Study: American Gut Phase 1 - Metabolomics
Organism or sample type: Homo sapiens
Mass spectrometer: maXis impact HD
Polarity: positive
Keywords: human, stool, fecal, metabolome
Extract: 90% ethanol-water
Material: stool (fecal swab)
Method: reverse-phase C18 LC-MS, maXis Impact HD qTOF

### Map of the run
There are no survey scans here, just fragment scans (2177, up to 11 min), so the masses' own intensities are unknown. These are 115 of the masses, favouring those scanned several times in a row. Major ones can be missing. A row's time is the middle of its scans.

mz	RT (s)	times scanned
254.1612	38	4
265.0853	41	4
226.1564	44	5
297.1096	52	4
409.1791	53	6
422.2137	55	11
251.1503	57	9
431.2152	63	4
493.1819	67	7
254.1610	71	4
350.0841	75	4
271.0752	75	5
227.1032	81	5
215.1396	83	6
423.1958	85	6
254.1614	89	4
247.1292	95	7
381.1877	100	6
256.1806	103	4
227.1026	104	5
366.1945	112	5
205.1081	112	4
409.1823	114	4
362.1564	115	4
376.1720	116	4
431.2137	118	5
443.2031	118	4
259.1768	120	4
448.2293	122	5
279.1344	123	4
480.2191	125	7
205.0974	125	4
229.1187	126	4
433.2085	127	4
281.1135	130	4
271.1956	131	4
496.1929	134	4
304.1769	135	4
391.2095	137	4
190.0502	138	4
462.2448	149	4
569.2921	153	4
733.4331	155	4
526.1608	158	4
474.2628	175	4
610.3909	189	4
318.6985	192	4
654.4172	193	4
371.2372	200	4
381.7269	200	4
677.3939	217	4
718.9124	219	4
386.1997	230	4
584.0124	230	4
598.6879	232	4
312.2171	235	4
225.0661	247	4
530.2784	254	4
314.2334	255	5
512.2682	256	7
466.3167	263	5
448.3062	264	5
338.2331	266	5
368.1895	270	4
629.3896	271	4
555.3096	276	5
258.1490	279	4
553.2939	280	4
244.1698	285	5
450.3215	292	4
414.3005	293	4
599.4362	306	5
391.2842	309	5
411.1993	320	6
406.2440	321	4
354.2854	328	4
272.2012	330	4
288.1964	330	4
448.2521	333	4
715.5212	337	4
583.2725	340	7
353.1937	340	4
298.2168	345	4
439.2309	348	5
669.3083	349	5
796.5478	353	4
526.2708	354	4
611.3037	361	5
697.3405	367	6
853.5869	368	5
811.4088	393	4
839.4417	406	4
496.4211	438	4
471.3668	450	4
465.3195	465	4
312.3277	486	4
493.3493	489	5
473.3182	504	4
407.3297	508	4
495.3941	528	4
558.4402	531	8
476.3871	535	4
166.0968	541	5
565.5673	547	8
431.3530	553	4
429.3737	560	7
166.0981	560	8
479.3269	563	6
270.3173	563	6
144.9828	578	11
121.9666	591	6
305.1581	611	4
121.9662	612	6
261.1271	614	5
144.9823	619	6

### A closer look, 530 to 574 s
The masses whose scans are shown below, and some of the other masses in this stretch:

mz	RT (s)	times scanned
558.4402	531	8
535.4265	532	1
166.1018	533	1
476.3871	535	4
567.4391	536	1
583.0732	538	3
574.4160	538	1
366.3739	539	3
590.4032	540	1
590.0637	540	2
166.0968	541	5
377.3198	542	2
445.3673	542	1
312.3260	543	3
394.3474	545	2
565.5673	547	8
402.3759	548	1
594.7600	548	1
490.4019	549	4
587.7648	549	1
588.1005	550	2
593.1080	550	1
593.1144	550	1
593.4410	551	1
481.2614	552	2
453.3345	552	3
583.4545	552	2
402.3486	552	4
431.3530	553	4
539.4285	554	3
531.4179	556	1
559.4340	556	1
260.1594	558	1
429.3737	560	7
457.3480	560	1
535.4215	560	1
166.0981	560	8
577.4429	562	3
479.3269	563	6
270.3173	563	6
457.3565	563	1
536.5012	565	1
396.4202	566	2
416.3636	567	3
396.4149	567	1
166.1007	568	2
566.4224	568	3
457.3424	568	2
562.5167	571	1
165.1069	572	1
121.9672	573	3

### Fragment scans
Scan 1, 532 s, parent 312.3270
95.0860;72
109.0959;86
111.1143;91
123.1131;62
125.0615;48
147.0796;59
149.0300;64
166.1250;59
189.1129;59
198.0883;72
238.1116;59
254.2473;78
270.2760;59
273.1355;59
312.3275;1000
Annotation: Best ion formula, uncertain: C20H42NO+. A better scan would help confirm this.

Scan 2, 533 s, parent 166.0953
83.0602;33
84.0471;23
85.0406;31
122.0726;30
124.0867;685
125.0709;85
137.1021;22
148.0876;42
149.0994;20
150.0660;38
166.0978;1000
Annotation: Ion C8H12N3O+, likely [M+H]+ of C8H11N3O; structure open.
Fragment ions: m/z 166.0978 C8H12N3O+ precursor | m/z 150.0660 C7H8N3O+ | m/z 148.0876 C8H10N3+ | m/z 125.0709 C6H9N2O+ | m/z 124.0867 C6H10N3+ | m/z 85.0406 C3H5N2O+ | m/z 83.0602 C4H7N2+
Candidates for C8H11N3O [M+H]+, with the chance of each: CC(=O)Nc1ccc(C)c(N)n1 (in silico): 8% | CC(=O)Nc1cc(C)cc(N)n1 (in silico): 4% | CC(=O)Nc1nc(N)ccc1C (in silico): 3% | not listed: 85%

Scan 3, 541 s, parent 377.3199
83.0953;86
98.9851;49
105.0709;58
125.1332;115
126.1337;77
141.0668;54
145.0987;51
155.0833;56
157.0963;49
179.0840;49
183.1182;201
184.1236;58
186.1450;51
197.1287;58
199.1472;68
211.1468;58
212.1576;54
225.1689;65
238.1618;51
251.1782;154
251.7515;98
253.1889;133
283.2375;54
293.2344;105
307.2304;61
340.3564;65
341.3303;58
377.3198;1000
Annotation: Ion formula C28H41+; adduct and structure open. A better scan would help confirm this.

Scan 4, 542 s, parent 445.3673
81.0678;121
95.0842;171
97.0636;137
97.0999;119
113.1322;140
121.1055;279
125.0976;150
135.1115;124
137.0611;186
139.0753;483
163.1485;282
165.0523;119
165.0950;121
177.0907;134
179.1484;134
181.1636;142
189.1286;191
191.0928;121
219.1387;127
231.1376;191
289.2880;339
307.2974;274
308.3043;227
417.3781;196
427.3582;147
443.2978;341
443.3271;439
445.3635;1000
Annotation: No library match. Formula: undetermined. Precursor loses H2O to 427.3582. By mass alone: 163.1485 C12H19+, 113.1322 C8H17+.

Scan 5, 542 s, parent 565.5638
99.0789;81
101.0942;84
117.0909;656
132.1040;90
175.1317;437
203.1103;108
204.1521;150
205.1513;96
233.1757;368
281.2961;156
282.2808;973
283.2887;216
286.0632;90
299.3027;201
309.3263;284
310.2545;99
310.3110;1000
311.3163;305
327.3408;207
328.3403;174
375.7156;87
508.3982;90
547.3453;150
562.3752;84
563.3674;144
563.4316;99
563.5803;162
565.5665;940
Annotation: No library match. Formula: undetermined. By mass alone: 117.0909 C6H13O2+.

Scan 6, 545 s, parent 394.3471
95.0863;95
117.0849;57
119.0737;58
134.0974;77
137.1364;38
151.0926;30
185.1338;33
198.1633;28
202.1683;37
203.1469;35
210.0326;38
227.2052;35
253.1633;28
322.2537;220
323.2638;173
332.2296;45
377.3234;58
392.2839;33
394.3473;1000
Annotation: [M+H]+ of C28H43N, probably DODPA, CC(C)(C)CC(C)(C)c1ccc(Nc2ccc(C(C)(C)CC(C)(C)C)cc2)cc1.

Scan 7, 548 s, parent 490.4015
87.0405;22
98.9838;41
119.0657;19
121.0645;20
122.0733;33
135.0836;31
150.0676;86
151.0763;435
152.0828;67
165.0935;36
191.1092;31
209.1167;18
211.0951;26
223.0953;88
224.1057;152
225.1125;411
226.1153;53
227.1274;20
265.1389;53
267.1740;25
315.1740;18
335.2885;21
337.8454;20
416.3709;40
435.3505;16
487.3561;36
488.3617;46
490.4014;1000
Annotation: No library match. Ranked ion formulas (unconfirmed): C27H57NO4P+ 0.18.

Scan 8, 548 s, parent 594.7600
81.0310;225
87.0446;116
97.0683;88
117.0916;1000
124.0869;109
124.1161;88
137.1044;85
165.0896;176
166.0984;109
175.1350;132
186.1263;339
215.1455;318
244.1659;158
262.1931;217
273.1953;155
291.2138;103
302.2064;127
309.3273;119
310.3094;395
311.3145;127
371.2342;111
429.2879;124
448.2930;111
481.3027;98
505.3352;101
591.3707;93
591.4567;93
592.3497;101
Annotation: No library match. Formula: undetermined. By mass alone: 124.0869 C6H10N3+, 117.0916 C6H13O2+, 87.0446 C4H7O2+.

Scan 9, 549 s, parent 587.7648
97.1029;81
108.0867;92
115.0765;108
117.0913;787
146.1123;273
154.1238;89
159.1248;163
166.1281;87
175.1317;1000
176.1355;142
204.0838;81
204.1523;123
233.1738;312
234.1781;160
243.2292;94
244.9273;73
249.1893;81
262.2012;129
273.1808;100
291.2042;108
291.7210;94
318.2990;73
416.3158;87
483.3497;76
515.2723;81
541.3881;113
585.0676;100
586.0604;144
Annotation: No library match. Formula: undetermined. By mass alone: 159.1248 C6H15N4O+, 117.0913 C6H13O2+.

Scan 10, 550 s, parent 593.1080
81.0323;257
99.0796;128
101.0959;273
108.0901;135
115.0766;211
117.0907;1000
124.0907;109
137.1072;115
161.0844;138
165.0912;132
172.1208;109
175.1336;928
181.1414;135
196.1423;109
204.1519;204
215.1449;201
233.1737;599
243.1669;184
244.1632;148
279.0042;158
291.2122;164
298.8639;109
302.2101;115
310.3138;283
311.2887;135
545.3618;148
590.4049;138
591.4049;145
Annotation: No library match. Formula: undetermined. By mass alone: 137.1072 C8H13N2+, 117.0907 C6H13O2+, 101.0959 C6H13O+.

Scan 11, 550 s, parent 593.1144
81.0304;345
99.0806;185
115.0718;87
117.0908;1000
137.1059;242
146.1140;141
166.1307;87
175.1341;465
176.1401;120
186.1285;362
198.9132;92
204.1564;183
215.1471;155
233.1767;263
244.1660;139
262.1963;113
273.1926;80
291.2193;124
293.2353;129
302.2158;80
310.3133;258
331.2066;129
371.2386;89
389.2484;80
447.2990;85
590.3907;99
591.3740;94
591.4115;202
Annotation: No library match. Formula: undetermined. By mass alone: 117.0908 C6H13O2+, 99.0806 C6H11O+.

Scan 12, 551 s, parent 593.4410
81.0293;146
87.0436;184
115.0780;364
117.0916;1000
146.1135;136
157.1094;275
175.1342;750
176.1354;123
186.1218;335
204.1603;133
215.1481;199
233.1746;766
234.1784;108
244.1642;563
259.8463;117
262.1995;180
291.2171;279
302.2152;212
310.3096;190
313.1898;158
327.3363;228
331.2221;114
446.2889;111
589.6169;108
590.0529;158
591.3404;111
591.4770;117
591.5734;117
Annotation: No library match. Formula: undetermined. By mass alone: 117.0916 C6H13O2+.

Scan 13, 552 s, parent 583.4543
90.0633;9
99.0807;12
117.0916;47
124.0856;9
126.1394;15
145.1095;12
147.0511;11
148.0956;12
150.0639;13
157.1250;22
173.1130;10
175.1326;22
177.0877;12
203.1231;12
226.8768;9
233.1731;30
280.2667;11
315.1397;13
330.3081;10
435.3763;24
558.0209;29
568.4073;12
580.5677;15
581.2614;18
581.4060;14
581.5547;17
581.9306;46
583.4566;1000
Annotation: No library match. Formula: undetermined. By mass alone: 117.0916 C6H13O2+, 99.0807 C6H11O+.

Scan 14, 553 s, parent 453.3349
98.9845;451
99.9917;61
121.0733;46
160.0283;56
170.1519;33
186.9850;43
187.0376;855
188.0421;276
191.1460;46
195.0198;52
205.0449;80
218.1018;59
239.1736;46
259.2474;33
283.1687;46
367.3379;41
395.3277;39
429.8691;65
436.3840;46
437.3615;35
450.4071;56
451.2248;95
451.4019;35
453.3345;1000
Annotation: Best ion formula, uncertain: C30H45O3+. A better scan would help confirm this.

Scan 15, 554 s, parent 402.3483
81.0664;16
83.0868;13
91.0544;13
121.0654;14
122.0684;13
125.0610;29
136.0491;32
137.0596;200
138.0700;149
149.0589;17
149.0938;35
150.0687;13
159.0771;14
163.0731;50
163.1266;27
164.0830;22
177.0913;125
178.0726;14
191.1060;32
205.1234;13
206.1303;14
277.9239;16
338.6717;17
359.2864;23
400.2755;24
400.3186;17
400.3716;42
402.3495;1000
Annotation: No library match. Formula: undetermined. By mass alone: 159.0771 C6H11N2O3+, 121.0654 C8H9O+, 91.0544 C7H7+.

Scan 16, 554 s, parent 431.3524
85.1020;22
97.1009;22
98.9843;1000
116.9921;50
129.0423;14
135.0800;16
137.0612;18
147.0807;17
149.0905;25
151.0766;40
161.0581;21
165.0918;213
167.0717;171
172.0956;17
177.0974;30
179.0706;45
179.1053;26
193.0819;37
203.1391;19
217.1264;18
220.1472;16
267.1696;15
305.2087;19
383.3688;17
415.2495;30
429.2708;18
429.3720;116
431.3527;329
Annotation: Best ion formula, uncertain: C28H47O3+. A better scan would help confirm this. Some main peaks are unassigned, so the spectrum may be mixed.

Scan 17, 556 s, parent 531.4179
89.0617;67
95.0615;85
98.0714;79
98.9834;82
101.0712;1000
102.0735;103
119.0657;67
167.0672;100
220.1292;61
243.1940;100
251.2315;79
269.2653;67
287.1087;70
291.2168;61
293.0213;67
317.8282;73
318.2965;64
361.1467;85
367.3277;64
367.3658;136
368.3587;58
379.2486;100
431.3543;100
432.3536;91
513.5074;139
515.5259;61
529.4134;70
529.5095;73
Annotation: Best ion formula, uncertain: C32H60KO3+. This ion alone may not settle the call. Some main peaks are unassigned, so the spectrum may be mixed.

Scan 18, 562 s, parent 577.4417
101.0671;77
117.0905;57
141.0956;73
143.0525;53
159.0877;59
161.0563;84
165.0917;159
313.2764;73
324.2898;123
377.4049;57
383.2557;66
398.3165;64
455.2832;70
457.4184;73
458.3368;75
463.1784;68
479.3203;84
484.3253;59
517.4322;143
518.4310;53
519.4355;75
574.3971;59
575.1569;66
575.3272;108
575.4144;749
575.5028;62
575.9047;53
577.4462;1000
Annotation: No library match. Formula: undetermined. By mass alone: 165.0917 C10H13O2+.

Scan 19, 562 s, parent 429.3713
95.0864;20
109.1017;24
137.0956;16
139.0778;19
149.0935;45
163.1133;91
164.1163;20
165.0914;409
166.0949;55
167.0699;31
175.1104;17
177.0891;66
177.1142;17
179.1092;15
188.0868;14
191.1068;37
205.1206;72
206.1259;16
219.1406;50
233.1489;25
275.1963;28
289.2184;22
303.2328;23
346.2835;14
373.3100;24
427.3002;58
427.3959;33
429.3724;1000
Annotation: Best ion formula, uncertain: C29H49O2+. A better scan would help confirm this.

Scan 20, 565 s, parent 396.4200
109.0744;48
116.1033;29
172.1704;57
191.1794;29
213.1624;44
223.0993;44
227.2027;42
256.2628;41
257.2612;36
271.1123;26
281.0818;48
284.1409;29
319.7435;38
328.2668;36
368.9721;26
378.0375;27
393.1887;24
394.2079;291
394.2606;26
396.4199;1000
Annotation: Best ion formula, uncertain: C26H54NO+. A better scan would help confirm this.

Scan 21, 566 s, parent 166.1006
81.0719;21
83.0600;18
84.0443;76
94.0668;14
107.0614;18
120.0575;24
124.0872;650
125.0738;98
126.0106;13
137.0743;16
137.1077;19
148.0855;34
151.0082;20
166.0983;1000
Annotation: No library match. Formula: undetermined.

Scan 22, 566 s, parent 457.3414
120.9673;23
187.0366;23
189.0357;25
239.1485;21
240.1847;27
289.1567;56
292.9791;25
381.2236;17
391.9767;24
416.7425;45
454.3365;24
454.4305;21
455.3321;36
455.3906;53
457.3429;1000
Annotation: Best ion formula, uncertain: C28H45N2O3+. A better scan would help confirm this.

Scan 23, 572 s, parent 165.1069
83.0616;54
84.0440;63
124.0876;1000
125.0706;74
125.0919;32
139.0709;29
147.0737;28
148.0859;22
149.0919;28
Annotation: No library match. Formula: undetermined.

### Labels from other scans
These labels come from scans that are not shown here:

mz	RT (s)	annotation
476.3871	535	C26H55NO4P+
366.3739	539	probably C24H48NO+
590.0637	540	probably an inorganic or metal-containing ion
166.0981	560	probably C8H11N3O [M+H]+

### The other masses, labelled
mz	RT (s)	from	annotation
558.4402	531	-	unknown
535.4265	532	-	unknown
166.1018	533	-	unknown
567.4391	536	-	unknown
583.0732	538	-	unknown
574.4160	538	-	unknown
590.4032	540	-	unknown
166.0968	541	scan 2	probably C8H11N3O [M+H]+
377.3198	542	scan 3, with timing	probably [M+H-NH3]+ of the molecule that gives 394.3474 (likely DODPA), usually a lab contaminant
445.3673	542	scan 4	unknown
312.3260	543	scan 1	tentatively C20H42NO+
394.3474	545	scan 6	likely DODPA, C28H43N [M+H]+, usually a lab contaminant
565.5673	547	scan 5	unknown
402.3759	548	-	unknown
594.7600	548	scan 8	unknown
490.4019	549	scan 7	unknown
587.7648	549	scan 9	unknown
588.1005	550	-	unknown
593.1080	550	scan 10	unknown
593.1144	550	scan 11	unknown
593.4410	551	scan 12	unknown
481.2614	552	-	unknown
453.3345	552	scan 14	tentatively C30H45O3+
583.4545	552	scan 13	unknown
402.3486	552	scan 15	unknown
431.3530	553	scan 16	tentatively C28H47O3+ (the spectrum may be mixed)
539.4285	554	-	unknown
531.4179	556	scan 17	tentatively C32H60KO3+ (the spectrum may be mixed)
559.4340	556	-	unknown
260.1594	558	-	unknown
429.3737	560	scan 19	tentatively C29H49O2+
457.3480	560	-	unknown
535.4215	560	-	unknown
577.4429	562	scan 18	unknown
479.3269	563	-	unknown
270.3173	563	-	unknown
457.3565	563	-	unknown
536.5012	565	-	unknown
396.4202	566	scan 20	tentatively C26H54NO+
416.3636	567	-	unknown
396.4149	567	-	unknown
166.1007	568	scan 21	unknown
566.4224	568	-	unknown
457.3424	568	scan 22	tentatively C28H45N2O3+
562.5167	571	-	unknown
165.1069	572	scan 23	unknown
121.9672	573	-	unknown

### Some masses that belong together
- At 545 s, 2 masses probably come from one molecule, likely DODPA (C28H43N), usually a lab contaminant: 394.3474 [M+H]+ and 377.3198 [M+H-NH3]+.